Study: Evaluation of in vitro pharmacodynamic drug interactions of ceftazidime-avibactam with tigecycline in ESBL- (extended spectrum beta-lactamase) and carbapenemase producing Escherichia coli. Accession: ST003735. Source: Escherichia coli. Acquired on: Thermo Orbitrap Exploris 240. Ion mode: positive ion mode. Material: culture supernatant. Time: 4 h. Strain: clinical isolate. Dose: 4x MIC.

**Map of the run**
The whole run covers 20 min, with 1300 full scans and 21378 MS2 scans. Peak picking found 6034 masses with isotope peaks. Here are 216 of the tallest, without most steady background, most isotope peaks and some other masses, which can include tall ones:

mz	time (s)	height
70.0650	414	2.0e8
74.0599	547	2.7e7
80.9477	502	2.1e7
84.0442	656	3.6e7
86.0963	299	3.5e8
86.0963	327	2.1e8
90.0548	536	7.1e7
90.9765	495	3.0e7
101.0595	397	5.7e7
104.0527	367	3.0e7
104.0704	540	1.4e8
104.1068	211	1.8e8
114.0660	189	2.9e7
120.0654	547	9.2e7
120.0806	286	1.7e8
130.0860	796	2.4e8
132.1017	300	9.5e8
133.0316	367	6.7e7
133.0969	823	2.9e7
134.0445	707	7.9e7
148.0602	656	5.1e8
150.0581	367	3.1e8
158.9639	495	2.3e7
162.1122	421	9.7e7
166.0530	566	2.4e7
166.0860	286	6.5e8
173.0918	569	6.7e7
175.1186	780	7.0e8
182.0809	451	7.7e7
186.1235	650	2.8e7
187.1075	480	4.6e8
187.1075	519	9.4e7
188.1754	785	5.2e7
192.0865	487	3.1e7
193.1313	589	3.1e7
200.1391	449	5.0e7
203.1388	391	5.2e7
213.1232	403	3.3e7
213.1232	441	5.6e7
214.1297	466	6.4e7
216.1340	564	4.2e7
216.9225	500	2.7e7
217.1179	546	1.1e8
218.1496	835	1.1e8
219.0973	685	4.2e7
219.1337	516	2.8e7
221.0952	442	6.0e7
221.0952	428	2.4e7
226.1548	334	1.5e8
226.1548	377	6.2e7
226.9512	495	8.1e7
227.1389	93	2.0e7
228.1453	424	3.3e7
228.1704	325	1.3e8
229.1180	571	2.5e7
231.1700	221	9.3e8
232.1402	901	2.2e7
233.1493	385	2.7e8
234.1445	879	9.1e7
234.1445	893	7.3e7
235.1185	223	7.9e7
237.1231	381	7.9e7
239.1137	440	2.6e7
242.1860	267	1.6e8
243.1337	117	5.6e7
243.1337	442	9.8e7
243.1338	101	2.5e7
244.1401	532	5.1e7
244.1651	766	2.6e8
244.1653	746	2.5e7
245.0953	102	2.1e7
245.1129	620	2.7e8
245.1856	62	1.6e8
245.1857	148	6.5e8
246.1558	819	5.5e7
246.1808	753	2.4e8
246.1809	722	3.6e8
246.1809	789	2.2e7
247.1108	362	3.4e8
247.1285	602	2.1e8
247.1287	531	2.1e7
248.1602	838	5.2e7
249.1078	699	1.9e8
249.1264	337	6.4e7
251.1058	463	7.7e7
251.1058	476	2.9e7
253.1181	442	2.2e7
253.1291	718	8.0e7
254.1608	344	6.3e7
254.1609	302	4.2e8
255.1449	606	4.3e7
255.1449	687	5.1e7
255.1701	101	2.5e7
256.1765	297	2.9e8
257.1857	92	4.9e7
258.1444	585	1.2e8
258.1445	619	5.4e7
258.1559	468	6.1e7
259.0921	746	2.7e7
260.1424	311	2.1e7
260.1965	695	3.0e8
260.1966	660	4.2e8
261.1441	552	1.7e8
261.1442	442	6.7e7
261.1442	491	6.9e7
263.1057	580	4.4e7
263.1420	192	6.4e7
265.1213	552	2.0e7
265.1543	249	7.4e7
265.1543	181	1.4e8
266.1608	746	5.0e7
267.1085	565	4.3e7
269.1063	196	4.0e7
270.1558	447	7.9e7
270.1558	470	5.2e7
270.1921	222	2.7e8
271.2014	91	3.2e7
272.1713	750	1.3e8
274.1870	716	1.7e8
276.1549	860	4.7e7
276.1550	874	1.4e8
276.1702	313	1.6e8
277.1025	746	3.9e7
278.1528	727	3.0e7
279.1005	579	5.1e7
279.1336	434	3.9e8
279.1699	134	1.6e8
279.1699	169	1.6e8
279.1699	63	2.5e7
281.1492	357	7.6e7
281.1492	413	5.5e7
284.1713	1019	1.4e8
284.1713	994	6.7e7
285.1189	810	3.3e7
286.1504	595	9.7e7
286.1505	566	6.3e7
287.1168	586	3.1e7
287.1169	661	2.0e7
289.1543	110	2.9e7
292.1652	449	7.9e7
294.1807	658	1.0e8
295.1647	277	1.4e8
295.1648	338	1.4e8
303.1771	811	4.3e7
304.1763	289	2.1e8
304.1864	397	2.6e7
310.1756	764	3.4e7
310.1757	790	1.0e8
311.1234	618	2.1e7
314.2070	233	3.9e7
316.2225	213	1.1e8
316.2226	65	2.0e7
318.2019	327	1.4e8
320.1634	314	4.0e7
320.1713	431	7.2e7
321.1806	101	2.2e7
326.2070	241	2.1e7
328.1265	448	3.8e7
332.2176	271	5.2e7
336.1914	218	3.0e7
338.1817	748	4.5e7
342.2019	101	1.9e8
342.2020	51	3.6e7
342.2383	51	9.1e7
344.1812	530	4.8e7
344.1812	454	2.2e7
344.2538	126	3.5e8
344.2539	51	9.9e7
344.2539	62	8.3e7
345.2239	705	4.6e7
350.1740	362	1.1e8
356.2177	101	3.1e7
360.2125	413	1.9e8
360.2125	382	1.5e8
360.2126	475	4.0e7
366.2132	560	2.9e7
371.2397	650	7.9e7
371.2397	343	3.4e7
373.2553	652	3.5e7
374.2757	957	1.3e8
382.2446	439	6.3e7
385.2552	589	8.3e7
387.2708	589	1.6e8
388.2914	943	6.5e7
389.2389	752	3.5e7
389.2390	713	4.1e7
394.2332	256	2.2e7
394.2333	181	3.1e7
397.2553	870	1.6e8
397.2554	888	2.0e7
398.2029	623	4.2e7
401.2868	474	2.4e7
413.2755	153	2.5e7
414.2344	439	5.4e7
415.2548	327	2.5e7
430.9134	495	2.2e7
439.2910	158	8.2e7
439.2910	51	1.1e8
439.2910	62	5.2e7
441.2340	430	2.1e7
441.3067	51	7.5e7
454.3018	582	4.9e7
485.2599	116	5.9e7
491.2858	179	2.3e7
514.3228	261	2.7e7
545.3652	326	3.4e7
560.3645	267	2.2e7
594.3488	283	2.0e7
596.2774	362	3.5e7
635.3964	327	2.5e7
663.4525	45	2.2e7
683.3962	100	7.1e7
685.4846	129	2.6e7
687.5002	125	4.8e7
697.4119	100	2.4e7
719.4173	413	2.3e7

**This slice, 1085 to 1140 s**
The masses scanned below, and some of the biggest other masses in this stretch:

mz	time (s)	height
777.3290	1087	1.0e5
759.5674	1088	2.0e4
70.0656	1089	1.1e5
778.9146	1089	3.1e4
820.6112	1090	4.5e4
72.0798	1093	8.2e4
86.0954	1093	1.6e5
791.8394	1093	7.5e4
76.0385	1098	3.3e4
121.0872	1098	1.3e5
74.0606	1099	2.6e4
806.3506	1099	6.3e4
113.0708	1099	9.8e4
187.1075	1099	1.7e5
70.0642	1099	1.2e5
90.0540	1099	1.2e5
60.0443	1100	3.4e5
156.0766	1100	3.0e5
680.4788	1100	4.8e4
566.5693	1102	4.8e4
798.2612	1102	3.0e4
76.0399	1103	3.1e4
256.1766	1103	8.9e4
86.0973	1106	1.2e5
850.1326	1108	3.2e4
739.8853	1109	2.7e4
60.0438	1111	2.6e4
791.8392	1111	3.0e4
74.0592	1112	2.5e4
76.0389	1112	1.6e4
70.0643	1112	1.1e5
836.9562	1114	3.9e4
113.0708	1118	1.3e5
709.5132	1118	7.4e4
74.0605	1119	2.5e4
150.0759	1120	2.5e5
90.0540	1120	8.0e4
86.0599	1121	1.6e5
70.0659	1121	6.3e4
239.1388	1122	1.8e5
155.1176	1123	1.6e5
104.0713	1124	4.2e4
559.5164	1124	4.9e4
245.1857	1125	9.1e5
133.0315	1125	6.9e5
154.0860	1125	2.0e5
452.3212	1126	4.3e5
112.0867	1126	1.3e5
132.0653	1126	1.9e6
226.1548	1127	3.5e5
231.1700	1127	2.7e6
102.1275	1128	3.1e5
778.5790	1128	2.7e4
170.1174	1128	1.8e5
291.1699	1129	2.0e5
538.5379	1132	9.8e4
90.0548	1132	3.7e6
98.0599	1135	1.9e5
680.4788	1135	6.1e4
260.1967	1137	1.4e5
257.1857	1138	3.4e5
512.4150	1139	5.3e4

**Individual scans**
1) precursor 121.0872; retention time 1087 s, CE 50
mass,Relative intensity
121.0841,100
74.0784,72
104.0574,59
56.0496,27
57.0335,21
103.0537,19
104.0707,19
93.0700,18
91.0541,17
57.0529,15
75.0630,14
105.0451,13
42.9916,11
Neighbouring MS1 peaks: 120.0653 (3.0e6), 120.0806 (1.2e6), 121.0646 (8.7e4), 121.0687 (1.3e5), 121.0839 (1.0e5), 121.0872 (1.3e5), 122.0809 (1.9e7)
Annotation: Small ions: 93.0700 C7H9+, 91.0541 C7H7+, 56.0496 C3H6N+. Often a marker: 91.0541 (benzyl or tropylium); isomers are possible. No confident formula. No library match. The spectrum may be mixed.

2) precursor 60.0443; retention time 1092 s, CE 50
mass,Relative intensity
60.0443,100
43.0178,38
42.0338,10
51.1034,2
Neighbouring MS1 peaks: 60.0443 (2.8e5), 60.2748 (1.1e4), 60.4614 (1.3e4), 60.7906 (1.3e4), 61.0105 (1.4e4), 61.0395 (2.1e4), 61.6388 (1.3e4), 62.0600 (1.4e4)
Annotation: The ion is C2H6NO+. Likely class: Carboximidic acids and derivatives. Possibly formed in the source.
Peaks: 42.0338 = C2H4N+ loss of H2O; 43.0178 = C2H3O+ loss of NH3; 60.0443 = C2H6NO+ (precursor)

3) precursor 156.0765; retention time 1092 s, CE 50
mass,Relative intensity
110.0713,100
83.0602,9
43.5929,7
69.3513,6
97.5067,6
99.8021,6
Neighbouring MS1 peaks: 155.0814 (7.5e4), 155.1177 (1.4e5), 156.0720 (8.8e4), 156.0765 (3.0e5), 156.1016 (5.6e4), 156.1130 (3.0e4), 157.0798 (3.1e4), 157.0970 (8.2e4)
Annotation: C6H9N3O2, seen as [M+H]+; assigned to histidine, NC(Cc1c[nH]cn1)C(=O)O.
Peaks: 83.0602 = C4H7N2+ (*Cc1c[nH]cn1); 110.0713 = C5H8N3+ histidine immonium
Candidates for C6H9N3O2 [M+H]+, with the chance of each: histidine, NC(Cc1c[nH]cn1)C(=O)O (95%); none of these (5%)

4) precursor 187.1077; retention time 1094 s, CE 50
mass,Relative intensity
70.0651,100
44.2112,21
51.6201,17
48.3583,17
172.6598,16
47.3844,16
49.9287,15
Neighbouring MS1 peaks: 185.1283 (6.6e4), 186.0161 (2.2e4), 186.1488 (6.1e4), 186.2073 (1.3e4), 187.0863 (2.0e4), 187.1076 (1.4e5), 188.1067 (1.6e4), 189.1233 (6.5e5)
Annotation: Ion C8H15N2O3+, likely [M+H]+ of C8H14N2O3; structure open. Much of the strong signal is not assigned to this ion.

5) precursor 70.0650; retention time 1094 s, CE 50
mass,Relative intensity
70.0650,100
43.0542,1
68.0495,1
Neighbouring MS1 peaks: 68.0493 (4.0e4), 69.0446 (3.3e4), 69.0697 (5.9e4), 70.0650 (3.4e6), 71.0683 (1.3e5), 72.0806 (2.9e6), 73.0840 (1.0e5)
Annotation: The ion is C4H8N+.
Peaks: 43.0542 = C3H7+ loss of HCN; 70.0650 = C4H8N+ (precursor)

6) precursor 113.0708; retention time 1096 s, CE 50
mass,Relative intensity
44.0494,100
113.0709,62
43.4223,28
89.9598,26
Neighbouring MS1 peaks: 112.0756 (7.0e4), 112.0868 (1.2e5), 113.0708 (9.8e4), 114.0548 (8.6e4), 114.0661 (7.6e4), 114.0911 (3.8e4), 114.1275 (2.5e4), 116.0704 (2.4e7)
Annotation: Ion C5H9N2O+, likely [M+H]+ of C5H8N2O; structure open. This scan alone may not settle the call.
Peaks: 44.0494 = C2H6N+ loss of C3H3NO; 113.0709 = C5H9N2O+ (precursor)
Candidates for C5H8N2O [M+H]+, with the chance of each: 2,4-dimethyl-1,2-dihydroimidazol-5-one, CC1=NC(C)NC1=O (21%); 1,2-dimethylimidazol-4-ol, Cc1nc(O)cn1C (6%); none of these (73%)

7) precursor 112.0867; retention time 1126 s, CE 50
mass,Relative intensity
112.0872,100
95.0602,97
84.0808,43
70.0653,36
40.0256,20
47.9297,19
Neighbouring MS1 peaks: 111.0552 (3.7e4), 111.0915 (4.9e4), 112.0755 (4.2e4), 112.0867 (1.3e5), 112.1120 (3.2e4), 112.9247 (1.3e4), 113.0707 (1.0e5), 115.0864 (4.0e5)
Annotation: Ion C5H10N3+, likely [M+H]+ of C5H9N3; structure open.
Peaks: 70.0653 = C4H8N+ loss of CH2N2; 95.0602 = C5H7N2+ loss of NH3; 112.0872 = C5H10N3+ (precursor)
Candidates for C5H9N3 [M+H]+, with the chance of each: Betazole, NCCc1ccn[nH]1 (34%); none of these (66%)

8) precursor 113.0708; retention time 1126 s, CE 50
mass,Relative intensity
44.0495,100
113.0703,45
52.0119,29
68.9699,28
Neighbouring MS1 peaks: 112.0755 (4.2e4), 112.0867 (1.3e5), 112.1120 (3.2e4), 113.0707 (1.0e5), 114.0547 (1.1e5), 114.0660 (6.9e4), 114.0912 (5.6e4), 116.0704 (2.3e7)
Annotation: The ion is C5H9N2O+.
Peaks: 44.0495 = C2H6N+ loss of C3H3NO; 113.0703 = C5H9N2O+ (precursor)

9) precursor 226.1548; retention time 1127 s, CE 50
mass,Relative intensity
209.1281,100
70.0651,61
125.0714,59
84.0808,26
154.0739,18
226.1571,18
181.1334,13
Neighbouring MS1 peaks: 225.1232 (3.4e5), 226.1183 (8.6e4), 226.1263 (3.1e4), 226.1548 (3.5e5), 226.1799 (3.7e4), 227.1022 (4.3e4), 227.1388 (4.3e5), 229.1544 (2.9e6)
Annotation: Ion C11H20N3O2+, likely [M+H]+ of C11H19N3O2; structure open. Likely class: Carboxylic acids and derivatives.
Peaks: 70.0651 = C4H8N+; 84.0808 = C5H10N+; 125.0714 = C6H9N2O+; 154.0739 = C7H10N2O2+•; 181.1334 = C10H17N2O+ loss of CH3NO; 209.1281 = C11H17N2O2+ loss of NH3; 226.1571 = C11H20N3O2+ (precursor)

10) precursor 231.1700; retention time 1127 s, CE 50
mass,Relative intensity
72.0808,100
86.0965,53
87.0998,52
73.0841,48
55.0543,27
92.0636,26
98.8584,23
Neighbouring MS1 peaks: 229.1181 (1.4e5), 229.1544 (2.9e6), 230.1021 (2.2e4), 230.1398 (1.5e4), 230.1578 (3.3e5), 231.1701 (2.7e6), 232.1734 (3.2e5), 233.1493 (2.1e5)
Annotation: Ion C11H23N2O3+, likely [M+H]+ of C11H22N2O3; structure open.
Peaks: 55.0543 = C4H7+; 72.0808 = C4H10N+; 86.0965 = C5H12N+
Candidates for C11H22N2O3 [M+H]+, with the chance of each: Valylleucine, CC(C)CC(NC(=O)C(N)C(C)C)C(=O)O (13%); ValylIsoleucine, CCC(C)C(NC(=O)C(N)C(C)C)C(=O)O (9%); none of these (78%)

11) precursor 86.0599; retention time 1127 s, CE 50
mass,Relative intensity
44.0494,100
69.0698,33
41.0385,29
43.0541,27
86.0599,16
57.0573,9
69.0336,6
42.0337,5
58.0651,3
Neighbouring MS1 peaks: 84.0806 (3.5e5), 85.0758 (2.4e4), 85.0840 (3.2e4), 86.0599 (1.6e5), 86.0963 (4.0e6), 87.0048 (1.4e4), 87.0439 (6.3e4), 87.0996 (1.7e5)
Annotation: Ion C4H8NO+, likely [M+H]+ of C4H7NO; structure open. The spectrum may be mixed.
Peaks: 41.0385 = C3H5+ loss of CH3NO; 42.0337 = C2H4N+ loss of C2H4O; 43.0541 = C3H7+ loss of HNCO; 44.0494 = C2H6N+ loss of C2H2O; 69.0336 = C4H5O+ loss of NH3; 86.0599 = C4H8NO+ (precursor)
Candidates for C4H7NO [M+H]+, with the chance of each: pyrrolidin-3-one, O=C1CCNC1 (10%); 2-methylazetidin-3-one, CC1NCC1=O (3%); none of these (87%)

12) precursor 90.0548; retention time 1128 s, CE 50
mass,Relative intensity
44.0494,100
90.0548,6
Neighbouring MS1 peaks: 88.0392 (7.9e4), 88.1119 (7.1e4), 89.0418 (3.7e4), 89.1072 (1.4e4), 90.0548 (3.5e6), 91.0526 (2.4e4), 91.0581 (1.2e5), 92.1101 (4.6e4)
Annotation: Tentatively Alanine, CC(N)C(=O)O (C3H7NO2, [M+H]+).
Peaks: 44.0494 = C2H6N+ loss of CH2O2; 90.0548 = C3H8NO2+ (precursor)
Candidates for C3H7NO2 [M+H]+, with the chance of each: Alanine, CC(N)C(=O)O (51%); Sarcosine, CNCC(=O)O (13%); none of these (36%)

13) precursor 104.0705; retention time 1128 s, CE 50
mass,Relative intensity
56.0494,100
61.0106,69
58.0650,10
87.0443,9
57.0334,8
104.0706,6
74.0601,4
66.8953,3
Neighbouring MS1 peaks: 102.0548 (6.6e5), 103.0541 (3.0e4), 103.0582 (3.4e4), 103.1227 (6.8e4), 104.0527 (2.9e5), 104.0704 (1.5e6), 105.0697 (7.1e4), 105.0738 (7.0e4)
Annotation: Ion C4H10NO2+, likely [M+H]+ of C4H9NO2; structure open.
Peaks: 56.0494 = C3H6N+ loss of CH4O2; 57.0334 = C3H5O+ loss of CH5NO; 58.0650 = C3H8N+ loss of CH2O2; 87.0443 = C4H7O2+ loss of NH3; 104.0706 = C4H10NO2+ (precursor)
Candidates for C4H9NO2 [M+H]+, with the chance of each: (3-aminooxetan-3-yl)methanol, NC1(CO)COC1 (11%); none of these (89%)

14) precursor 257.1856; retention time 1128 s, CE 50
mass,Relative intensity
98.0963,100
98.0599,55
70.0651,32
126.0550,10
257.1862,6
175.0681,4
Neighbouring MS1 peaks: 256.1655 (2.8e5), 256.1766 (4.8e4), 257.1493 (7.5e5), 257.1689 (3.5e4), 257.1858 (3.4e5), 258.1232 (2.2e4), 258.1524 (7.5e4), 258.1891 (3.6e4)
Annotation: Tentative composition C13H25N2O3+. The spectrum may be mixed.
Peaks: 70.0651 = C4H8N+; 98.0599 = C5H8NO+; 98.0963 = C6H12N+; 126.0550 = C6H8NO2+; 257.1862 = C13H25N2O3+ (precursor)

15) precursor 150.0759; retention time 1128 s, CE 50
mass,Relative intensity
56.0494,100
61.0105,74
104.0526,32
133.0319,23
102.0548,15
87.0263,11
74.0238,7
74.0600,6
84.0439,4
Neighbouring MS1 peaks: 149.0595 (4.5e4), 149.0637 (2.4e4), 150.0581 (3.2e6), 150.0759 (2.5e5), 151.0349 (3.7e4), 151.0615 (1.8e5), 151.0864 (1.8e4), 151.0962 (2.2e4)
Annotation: Ion C5H12NO4+, likely [M+H]+ of C5H11NO4; structure open. Much of the strong signal is not assigned to this ion. The spectrum may be mixed.

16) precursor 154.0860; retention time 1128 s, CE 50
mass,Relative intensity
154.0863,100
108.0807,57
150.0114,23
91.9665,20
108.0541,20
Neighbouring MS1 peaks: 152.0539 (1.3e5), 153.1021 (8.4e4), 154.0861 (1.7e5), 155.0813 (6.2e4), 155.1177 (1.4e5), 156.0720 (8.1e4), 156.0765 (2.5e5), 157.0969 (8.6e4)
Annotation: Ion C8H12NO2+, likely [M+H]+ of C8H11NO2; structure open.

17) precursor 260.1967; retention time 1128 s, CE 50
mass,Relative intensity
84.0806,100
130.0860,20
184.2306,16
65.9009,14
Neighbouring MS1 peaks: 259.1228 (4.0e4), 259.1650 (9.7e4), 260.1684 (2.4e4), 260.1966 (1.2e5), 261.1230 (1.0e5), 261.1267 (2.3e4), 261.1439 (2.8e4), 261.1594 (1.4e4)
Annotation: Tentative composition C12H26N3O3+.
Peaks: 84.0806 = C5H10N+; 130.0860 = C6H12NO2+
Candidates for C12H25N3O3 [M+H]+, with the chance of each: H-Lys-Leu-OH, CC(C)CC(NC(=O)C(N)CCCCN)C(=O)O (46%); none of these (54%)

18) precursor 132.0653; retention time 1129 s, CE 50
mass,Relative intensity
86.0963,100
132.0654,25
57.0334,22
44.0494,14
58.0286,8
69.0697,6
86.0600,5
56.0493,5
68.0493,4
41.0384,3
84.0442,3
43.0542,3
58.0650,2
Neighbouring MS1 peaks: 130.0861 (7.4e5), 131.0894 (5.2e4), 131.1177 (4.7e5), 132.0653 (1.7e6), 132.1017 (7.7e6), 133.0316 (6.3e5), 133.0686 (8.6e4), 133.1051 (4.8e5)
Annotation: The ion is C5H10NO3+. Much of the strong signal is not assigned to this ion. The spectrum may be mixed.

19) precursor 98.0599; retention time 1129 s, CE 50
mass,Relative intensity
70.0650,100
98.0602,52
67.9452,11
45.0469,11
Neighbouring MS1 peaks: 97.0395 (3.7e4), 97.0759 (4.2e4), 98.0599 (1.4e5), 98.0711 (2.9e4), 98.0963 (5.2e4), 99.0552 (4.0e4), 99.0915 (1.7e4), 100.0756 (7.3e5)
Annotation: Ion C5H8NO+, likely [M+H]+ of C5H7NO; structure open.
Peaks: 70.0650 = C4H8N+ loss of CO; 98.0602 = C5H8NO+ (precursor)
Candidates for C5H9NO2 [M+H-H2O]+, with the chance of each: Proline, O=C(O)C1CCCN1 (14%); none of these (86%)

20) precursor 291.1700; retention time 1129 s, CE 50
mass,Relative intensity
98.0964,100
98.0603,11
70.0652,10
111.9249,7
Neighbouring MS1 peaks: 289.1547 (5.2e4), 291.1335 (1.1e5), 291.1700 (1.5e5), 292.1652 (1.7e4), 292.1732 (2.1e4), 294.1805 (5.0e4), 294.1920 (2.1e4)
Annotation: Tentatively ethyl piperidinoacetylaminobenzoate, CCOC(=O)c1ccc(NC(=O)CN2CCCCC2)cc1 or a related isomer (C16H22N2O3, [M+H]+).
Peaks: 70.0652 = C4H8N+; 98.0603 = C5H8NO+; 98.0964 = C6H12N+
Candidates for C16H22N2O3 [M+H]+, with the chance of each: ethyl piperidinoacetylaminobenzoate, CCOC(=O)c1ccc(NC(=O)CN2CCCCC2)cc1 (42%); CN1CCCCC1C(=O)NC(Cc1ccccc1)C(=O)O (5%); none of these (53%)

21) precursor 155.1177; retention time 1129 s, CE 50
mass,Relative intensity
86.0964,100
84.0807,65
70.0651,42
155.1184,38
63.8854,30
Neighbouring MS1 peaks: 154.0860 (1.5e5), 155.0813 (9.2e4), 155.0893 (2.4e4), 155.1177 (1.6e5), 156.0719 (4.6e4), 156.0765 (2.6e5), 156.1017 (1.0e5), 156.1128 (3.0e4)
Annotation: Ion C8H15N2O+, likely [M+H]+ of C8H14N2O; structure open.
Peaks: 70.0651 = C4H8N+ loss of C4H7NO; 84.0807 = C5H10N+ loss of C3H5NO; 86.0964 = C5H12N+ loss of C3H3NO; 155.1184 = C8H15N2O+ (precursor)
Candidates, with the chance of each: C[N+]12CCCC1C(=O)NCC2 as [M]+ (10%); 1-(aziridin-1-yl)-2-[cyclopropyl(methyl)amino]ethanone, CN(CC(=O)N1CC1)C1CC1 as [M+H]+ (3%); none of these (87%)

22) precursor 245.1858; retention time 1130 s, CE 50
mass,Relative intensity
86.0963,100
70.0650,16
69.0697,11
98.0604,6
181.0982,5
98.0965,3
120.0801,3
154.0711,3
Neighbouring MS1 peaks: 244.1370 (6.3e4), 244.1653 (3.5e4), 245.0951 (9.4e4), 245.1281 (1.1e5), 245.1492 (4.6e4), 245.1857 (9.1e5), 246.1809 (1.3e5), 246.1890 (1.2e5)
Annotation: Tentatively H-Leu-Ile-OH, CCC(C)C(NC(=O)C(N)CC(C)C)C(=O)O or a related isomer (C12H24N2O3, [M+H]+).
Peaks: 69.0697 = C5H9+; 70.0650 = C4H8N+; 86.0963 = C5H12N+; 98.0604 = C5H8NO+

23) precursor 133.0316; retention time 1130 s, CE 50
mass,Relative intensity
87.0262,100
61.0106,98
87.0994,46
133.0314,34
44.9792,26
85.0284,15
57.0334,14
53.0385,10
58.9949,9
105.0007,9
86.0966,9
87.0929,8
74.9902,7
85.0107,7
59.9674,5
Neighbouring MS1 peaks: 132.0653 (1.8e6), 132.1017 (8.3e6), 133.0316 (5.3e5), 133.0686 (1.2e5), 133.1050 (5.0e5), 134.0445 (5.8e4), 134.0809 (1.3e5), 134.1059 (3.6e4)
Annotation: Ion C5H9O2S+, likely [M+H]+ of C5H8O2S; structure open. The spectrum may be mixed.
Peaks: 44.9792 = CHS+ loss of C4H8O2; 53.0385 = C4H5+ loss of CH4O2S; 57.0334 = C3H5O+ loss of C2H4OS; 58.9949 = C2H3S+ loss of C3H6O2; 61.0106 = C2H5S+ loss of C3H4O2; 74.9902 = C2H3OS+ loss of C3H6O; 85.0107 = C4H5S+ loss of CH4O2; 85.0284 = C4H5O2+ loss of CH4S; 87.0262 = C4H7S+ loss of CH2O2; 105.0007 = C3H5O2S+ loss of C2H4; 133.0314 = C5H9O2S+ (precursor)
Candidates for C5H8O2S [M+H]+, with the chance of each: 3-methylsulfanyloxolan-2-one, CSC1CCOC1=O (19%); none of these (81%)

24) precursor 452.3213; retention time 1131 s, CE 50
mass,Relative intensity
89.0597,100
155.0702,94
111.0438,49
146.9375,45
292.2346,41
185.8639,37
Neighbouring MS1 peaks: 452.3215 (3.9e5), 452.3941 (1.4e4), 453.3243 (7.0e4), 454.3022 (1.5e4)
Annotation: Tentative composition C22H46NO8+.
Peaks: 89.0597 = C4H9O2+; 111.0438 = C6H7O2+; 155.0702 = C8H11O3+
Candidates for C22H42O8 [M+NH4]+, with the chance of each: CCCCCCCCCCCC(=O)OCC(O)C1OCC(OCCO)C1OCCO (49%); Bis[2-(2-butoxyethoxy)ethyl] hexandioate, CCCCOCCOCCOC(=O)CCCCC(=O)OCCOCCOCCCC (3%); none of these (48%)

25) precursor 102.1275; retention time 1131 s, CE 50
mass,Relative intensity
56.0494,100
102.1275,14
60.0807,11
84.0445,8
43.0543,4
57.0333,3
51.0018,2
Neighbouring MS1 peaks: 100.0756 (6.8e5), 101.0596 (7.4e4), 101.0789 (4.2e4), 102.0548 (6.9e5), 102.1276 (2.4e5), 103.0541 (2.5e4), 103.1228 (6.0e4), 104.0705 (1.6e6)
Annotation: Ion C6H16N+, likely [M+H]+ of C6H15N; structure open. The spectrum may be mixed.

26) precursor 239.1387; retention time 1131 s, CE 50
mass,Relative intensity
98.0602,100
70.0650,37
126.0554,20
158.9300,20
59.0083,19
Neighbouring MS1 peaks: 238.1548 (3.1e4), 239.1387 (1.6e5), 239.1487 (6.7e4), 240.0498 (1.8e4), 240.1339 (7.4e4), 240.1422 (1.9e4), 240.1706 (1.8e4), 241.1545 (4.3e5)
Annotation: Ion C12H19N2O3+, likely [M+H]+ of C12H18N2O3; structure open.
Peaks: 70.0650 = C4H8N+; 98.0602 = C5H8NO+; 126.0554 = C6H8NO2+

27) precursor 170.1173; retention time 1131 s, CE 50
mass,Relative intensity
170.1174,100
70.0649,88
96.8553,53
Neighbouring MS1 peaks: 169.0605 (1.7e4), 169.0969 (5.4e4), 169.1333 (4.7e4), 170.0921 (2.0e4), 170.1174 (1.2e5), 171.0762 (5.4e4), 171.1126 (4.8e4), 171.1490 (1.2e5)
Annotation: Ion C9H16NO2+, likely [M+H]+ of C9H15NO2; structure open. This scan alone may not settle the call.
Peaks: 70.0649 = C4H8N+; 170.1174 = C9H16NO2+ (precursor)

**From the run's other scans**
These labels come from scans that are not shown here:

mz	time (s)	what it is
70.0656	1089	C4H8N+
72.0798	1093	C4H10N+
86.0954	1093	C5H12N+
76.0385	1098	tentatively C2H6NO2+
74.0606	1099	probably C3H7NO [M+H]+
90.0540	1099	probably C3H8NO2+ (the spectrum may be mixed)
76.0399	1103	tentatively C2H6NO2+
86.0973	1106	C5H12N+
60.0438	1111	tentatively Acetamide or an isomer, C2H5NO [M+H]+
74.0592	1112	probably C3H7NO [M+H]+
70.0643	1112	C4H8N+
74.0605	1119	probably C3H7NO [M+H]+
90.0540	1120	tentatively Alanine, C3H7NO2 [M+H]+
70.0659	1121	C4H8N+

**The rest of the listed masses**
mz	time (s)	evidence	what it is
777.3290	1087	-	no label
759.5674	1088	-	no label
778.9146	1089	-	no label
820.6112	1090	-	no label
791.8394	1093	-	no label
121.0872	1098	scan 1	no label
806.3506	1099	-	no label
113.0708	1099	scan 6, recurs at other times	probably C5H8N2O [M+H]+ (perhaps background, or a peak's tail)
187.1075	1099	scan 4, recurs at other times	probably C8H14N2O3 [M+H]+ (the spectrum may be mixed) (perhaps background, or a peak's tail)
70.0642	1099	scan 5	C4H8N+
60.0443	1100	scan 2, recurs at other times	C2H6NO+ (perhaps background, or a peak's tail)
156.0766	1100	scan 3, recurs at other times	histidine, C6H9N3O2 [M+H]+ (perhaps background, or a peak's tail)
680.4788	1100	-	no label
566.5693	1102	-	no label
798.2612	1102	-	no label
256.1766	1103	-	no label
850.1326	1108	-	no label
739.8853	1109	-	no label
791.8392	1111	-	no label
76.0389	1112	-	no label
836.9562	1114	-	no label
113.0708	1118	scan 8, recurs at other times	C5H9N2O+ (perhaps background, or a peak's tail)
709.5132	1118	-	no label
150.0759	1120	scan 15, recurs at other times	probably C5H11NO4 [M+H]+ (the spectrum may be mixed) (perhaps background, or a peak's tail)
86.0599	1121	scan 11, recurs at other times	probably C4H7NO [M+H]+ (the spectrum may be mixed) (perhaps background, or a peak's tail)
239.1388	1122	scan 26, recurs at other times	probably C12H18N2O3 [M+H]+ (perhaps background, or a peak's tail)
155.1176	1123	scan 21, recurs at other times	probably C8H14N2O [M+H]+ (perhaps background, or a peak's tail)
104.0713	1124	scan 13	probably C4H9NO2 [M+H]+
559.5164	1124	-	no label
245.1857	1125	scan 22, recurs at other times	tentatively H-Leu-Ile-OH or an isomer, C12H24N2O3 [M+H]+ (perhaps background, or a peak's tail)
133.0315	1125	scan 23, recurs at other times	probably C5H8O2S [M+H]+ (the spectrum may be mixed) (perhaps background, or a peak's tail)
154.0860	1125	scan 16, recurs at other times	probably C8H11NO2 [M+H]+ (perhaps background, or a peak's tail)
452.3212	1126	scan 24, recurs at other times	tentatively C22H46NO8+ (perhaps background, or a peak's tail)
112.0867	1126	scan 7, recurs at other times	probably C5H9N3 [M+H]+ (perhaps background, or a peak's tail)
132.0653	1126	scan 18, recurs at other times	probably C5H10NO3+ (the spectrum may be mixed) (perhaps background, or a peak's tail)
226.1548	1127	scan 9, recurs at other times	probably C11H19N3O2 [M+H]+ (perhaps background, or a peak's tail)
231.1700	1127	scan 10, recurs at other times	probably C11H22N2O3 [M+H]+ (perhaps background, or a peak's tail)
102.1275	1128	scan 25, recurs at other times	probably C6H15N [M+H]+ (the spectrum may be mixed) (perhaps background, or a peak's tail)
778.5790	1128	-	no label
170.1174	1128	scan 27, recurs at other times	probably C9H15NO2 [M+H]+ (perhaps background, or a peak's tail)
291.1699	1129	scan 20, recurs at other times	tentatively ethyl piperidinoacetylaminobenzoate or an isomer, C16H22N2O3 [M+H]+ (perhaps background, or a peak's tail)
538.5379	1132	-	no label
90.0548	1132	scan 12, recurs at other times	tentatively Alanine, C3H7NO2 [M+H]+ (perhaps background, or a peak's tail)
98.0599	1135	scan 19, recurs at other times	probably C5H7NO [M+H]+ (perhaps background, or a peak's tail)
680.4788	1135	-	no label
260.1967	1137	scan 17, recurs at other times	tentatively C12H26N3O3+ (perhaps background, or a peak's tail)
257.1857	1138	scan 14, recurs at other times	tentatively C13H25N2O3+ (the spectrum may be mixed) (perhaps background, or a peak's tail)
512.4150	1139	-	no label